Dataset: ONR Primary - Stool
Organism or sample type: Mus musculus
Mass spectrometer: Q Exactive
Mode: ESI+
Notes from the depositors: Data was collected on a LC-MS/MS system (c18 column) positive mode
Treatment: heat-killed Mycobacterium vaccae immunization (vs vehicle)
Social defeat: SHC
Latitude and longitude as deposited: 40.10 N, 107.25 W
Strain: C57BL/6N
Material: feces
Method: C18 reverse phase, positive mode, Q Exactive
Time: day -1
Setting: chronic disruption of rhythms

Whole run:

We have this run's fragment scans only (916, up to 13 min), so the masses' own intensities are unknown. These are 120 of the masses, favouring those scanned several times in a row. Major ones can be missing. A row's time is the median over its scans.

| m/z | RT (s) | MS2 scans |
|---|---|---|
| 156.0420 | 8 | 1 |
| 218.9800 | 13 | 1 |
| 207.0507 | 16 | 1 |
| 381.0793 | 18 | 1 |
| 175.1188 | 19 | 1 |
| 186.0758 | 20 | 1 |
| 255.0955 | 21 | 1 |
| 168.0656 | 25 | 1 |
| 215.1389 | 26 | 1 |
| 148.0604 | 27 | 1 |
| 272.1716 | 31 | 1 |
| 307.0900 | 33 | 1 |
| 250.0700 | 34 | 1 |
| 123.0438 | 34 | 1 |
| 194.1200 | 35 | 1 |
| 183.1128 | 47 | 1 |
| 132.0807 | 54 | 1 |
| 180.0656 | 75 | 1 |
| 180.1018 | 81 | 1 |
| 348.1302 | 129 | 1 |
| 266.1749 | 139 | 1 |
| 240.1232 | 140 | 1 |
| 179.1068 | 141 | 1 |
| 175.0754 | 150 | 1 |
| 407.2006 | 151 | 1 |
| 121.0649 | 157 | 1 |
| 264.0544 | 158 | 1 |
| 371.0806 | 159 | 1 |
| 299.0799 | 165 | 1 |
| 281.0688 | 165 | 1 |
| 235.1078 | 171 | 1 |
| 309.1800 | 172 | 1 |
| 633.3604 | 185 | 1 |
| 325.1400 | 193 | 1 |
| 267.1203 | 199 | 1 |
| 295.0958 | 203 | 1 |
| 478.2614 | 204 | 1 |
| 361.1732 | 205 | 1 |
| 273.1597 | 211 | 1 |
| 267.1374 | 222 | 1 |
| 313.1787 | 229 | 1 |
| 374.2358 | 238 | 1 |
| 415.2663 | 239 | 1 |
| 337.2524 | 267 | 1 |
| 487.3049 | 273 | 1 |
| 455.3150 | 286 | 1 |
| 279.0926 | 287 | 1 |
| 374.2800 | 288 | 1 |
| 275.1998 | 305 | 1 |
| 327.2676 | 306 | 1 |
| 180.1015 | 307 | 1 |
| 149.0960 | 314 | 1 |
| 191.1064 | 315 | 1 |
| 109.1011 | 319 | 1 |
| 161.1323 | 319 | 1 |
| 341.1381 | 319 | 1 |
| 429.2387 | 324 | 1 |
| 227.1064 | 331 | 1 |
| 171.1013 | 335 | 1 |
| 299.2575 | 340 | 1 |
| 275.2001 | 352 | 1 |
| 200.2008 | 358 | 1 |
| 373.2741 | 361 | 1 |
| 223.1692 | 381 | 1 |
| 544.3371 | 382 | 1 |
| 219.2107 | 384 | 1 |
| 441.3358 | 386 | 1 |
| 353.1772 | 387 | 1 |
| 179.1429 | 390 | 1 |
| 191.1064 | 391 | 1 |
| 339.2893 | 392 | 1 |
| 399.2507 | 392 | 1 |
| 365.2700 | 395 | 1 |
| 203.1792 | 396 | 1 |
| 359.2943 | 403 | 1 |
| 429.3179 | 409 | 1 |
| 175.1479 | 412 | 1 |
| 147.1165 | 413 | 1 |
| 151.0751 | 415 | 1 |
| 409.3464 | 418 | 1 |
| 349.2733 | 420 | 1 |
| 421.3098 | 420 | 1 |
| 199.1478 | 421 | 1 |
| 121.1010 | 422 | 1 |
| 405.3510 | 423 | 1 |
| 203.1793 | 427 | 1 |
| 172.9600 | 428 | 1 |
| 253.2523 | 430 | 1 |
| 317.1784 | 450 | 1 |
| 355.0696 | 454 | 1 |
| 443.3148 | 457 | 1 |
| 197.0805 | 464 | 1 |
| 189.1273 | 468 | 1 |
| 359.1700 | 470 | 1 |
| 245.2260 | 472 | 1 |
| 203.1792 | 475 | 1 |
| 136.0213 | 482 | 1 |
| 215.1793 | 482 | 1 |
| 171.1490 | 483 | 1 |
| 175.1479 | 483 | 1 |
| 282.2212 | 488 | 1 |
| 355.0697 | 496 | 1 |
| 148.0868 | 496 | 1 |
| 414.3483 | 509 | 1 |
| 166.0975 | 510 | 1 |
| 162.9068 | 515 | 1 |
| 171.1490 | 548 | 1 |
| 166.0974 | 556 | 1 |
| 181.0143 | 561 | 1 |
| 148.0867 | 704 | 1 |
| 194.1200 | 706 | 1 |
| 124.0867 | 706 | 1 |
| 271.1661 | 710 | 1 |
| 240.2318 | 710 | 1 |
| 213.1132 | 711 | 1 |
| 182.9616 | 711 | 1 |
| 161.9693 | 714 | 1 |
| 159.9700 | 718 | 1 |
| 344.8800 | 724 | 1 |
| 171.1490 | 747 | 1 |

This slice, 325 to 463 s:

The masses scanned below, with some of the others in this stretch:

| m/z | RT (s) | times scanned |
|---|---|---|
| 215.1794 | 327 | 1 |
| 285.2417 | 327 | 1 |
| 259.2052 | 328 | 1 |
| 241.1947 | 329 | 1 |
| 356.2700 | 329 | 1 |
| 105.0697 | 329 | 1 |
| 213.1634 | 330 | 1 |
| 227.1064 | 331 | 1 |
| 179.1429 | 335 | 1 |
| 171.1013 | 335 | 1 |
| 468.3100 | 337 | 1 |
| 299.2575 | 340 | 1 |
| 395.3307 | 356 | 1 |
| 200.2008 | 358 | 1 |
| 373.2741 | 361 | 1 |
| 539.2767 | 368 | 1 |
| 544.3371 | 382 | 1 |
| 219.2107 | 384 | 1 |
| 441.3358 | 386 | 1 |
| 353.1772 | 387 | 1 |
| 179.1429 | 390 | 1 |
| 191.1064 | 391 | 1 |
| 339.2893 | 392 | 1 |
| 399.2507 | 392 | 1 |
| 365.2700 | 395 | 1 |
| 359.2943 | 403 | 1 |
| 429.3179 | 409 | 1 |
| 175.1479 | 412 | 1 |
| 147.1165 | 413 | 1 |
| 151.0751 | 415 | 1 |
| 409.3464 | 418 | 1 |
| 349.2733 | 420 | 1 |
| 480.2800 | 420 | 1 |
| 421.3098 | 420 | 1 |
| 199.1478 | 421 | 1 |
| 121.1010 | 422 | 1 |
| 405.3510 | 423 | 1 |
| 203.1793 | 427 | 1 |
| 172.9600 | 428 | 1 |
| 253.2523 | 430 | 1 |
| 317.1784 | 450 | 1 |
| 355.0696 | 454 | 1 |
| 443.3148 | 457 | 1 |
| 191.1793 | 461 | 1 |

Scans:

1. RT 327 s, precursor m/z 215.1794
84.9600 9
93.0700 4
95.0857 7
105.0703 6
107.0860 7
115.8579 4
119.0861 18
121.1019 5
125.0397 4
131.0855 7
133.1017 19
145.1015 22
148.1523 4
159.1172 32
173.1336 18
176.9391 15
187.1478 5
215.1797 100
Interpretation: Fragments: 159.1172 C12H15+, 145.1015 C11H13+, 133.1017 C10H13+. Composition C16H23+; not identified further.

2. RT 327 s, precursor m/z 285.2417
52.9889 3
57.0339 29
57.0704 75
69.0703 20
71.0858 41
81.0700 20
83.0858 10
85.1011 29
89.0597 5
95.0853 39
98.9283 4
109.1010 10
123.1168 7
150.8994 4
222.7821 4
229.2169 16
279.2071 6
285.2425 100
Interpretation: Assigned product ions: 95.0853 C7H11+, 85.1011 C6H13+, 71.0858 C5H11+, 57.0704 C4H9+. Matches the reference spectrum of MG 14:0: C17H34O4, ion [M+H-H2O]+.

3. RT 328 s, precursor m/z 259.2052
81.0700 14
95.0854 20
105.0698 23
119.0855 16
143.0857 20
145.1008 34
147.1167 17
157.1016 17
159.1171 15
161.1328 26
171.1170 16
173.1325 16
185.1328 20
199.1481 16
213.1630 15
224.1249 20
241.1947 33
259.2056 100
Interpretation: Fragments: 241.1947 C18H25+, 161.1328 C12H17+, 145.1008 C11H13+, 105.0698 C8H9+. Composition C18H27O+; not identified further.

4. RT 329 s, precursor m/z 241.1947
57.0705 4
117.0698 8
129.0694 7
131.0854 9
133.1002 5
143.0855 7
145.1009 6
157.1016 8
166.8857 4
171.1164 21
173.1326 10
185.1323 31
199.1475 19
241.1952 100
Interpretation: Assigned ions: 199.1475 C15H19+, 185.1323 C14H17+, 173.1326 C13H17+, 171.1164 C13H15+. Composition C18H25+; not identified further.

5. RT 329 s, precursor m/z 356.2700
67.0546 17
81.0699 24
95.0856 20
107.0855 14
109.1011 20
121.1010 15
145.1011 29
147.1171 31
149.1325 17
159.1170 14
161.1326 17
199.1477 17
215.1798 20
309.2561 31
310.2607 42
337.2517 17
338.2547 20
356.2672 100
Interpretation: Fragments with one fitting formula: 147.1171 C11H15+, 145.1011 C11H13+, 109.1011 C8H13+, 95.0856 C7H11+, 81.0699 C6H9+. Formula: undetermined. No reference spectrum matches.

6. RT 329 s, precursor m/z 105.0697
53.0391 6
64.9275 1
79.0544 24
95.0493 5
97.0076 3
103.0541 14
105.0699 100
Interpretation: Assigned product ions: 79.0544 C6H7+, 53.0391 C4H5+. Composition C8H9+; not identified further.

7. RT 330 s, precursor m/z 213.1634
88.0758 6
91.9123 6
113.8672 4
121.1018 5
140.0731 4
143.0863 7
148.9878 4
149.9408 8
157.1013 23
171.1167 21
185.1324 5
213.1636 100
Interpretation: Assigned product ions: 171.1167 C13H15+, 157.1013 C12H13+, 143.0863 C11H11+. Composition C16H21+; not identified further.

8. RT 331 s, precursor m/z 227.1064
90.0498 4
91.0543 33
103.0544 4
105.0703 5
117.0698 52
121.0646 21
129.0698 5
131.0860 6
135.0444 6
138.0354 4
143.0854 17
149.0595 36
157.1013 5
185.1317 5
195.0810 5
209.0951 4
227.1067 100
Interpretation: Peaks explained: 149.0595 C9H9O2+, 117.0698 C9H9+, 91.0543 C7H7+. Composition C15H15O2+; not identified further.

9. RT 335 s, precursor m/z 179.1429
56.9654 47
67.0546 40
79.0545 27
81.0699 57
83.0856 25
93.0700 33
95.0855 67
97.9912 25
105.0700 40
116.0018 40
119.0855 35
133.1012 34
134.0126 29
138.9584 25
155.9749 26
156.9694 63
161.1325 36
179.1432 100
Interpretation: Fragments: 161.1325 C12H17+, 119.0855 C9H11+, 105.0700 C8H9+, 95.0855 C7H11+, 81.0699 C6H9+, 67.0546 C5H7+. Composition C12H19O+; not identified further.

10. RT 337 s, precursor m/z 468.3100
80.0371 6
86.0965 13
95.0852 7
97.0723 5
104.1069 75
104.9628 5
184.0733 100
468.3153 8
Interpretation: Peaks explained: 184.0733 C5H15NO4P+, 104.1069 C5H14NO+, 95.0852 C7H11+, 86.0965 C5H12N+. LPC 14:0, C22H46NO7P, [M+H]+; lysophosphatidylcholine by its class-specific fragments.

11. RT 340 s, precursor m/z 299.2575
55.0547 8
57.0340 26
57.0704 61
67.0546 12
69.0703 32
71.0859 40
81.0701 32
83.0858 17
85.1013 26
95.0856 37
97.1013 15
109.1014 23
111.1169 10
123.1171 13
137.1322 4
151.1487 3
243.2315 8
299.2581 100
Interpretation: Peaks explained: 95.0856 C7H11+, 85.1013 C6H13+, 81.0701 C6H9+, 71.0859 C5H11+, 69.0703 C5H9+, 57.0704 C4H9+. Composition C18H35O3+; not identified further.

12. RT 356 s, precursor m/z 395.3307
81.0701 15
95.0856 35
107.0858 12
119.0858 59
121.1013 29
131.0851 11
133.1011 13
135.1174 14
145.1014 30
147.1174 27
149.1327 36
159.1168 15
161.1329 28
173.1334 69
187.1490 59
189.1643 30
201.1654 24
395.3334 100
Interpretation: Fragments with one fitting formula: 149.1327 C11H17+, 145.1014 C11H13+, 121.1013 C9H13+, 119.0858 C9H11+, 95.0856 C7H11+. Formula: undetermined. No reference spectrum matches.

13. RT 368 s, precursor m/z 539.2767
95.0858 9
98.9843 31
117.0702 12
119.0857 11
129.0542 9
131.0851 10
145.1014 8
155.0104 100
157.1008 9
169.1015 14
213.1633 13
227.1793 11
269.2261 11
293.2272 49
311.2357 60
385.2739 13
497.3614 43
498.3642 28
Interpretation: Fragment formulas: 293.2272 C22H29+, 169.1015 C13H13+, 155.0104 C3H8O5P+, 98.9843 H4O4P+. Tentatively the lipid LPG 22:6 (C28H45O9P, [M+H-H2O]+).

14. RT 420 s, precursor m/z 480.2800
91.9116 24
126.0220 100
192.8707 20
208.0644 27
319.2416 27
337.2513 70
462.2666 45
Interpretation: Assigned product ions: 337.2513 C24H33O+, 126.0220 C2H8NO3S+. Tentatively taurohyocholic acid, CC(CCC(=O)NCCS(=O)(=O)O)C1CCC2C3C(O)C(O)C4CC(O)CCC4(C)C3CCC12C or a related isomer (C26H45NO7S, [M+H-2H2O]+).
Possible structures for C26H45NO7S [M+H-2H2O]+ (probability):
taurohyocholic acid, CC(CCC(=O)NCCS(=O)(=O)O)C1CCC2C3C(O)C(O)C4CC(O)CCC4(C)C3CCC12C (0.23)
Taurocholic acid, CC(CCC(=O)NCCS(=O)(=O)O)C1CCC2C3C(O)CC4CC(O)CCC4(C)C3CC(O)C12C (0.03)
other (0.74)

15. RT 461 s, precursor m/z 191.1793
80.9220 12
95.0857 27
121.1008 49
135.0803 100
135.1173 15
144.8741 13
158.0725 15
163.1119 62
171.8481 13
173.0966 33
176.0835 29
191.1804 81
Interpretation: Precursor loses C4H8 to 135.1173. Composition C14H23+; not identified further. This scan alone may not settle the call.

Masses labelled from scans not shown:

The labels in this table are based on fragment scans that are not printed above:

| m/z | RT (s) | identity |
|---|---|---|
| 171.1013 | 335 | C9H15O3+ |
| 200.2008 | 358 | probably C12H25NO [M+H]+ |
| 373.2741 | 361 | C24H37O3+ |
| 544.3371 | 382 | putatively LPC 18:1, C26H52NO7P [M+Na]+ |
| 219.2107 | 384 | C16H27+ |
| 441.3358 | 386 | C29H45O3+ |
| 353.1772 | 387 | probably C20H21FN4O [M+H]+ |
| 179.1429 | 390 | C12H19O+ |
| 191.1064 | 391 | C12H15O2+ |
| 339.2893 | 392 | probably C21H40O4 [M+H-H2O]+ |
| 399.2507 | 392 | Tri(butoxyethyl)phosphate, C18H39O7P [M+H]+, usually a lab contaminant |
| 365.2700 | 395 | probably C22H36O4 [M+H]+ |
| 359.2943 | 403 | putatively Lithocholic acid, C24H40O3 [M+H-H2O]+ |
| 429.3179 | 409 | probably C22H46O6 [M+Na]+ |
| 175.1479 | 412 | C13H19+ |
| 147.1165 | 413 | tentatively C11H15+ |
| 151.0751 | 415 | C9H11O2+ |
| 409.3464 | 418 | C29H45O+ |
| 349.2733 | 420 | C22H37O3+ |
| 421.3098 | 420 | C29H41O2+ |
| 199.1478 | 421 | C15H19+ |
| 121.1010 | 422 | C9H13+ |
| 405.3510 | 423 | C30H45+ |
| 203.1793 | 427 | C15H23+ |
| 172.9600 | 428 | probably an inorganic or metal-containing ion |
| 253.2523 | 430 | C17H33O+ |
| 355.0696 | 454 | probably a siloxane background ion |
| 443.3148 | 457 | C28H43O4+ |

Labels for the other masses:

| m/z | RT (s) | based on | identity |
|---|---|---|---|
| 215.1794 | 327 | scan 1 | C16H23+ |
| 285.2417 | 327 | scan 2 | putatively MG 14:0, C17H34O4 [M+H-H2O]+ |
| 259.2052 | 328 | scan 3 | C18H27O+ |
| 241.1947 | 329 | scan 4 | C18H25+ |
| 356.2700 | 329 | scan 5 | unassigned |
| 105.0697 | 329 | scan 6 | C8H9+ |
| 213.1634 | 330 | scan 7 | C16H21+ |
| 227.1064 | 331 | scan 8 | C15H15O2+ |
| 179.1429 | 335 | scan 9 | C12H19O+ |
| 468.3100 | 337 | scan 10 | LPC 14:0, C22H46NO7P [M+H]+ |
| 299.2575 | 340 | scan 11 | C18H35O3+ |
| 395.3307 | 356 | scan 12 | unassigned |
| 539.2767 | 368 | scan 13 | tentatively LPG 22:6, C28H45O9P [M+H-H2O]+ |
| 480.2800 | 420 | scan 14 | tentatively taurohyocholic acid or an isomer, C26H45NO7S [M+H-2H2O]+ |
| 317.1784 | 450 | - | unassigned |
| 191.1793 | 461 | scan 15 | probably C14H23+ |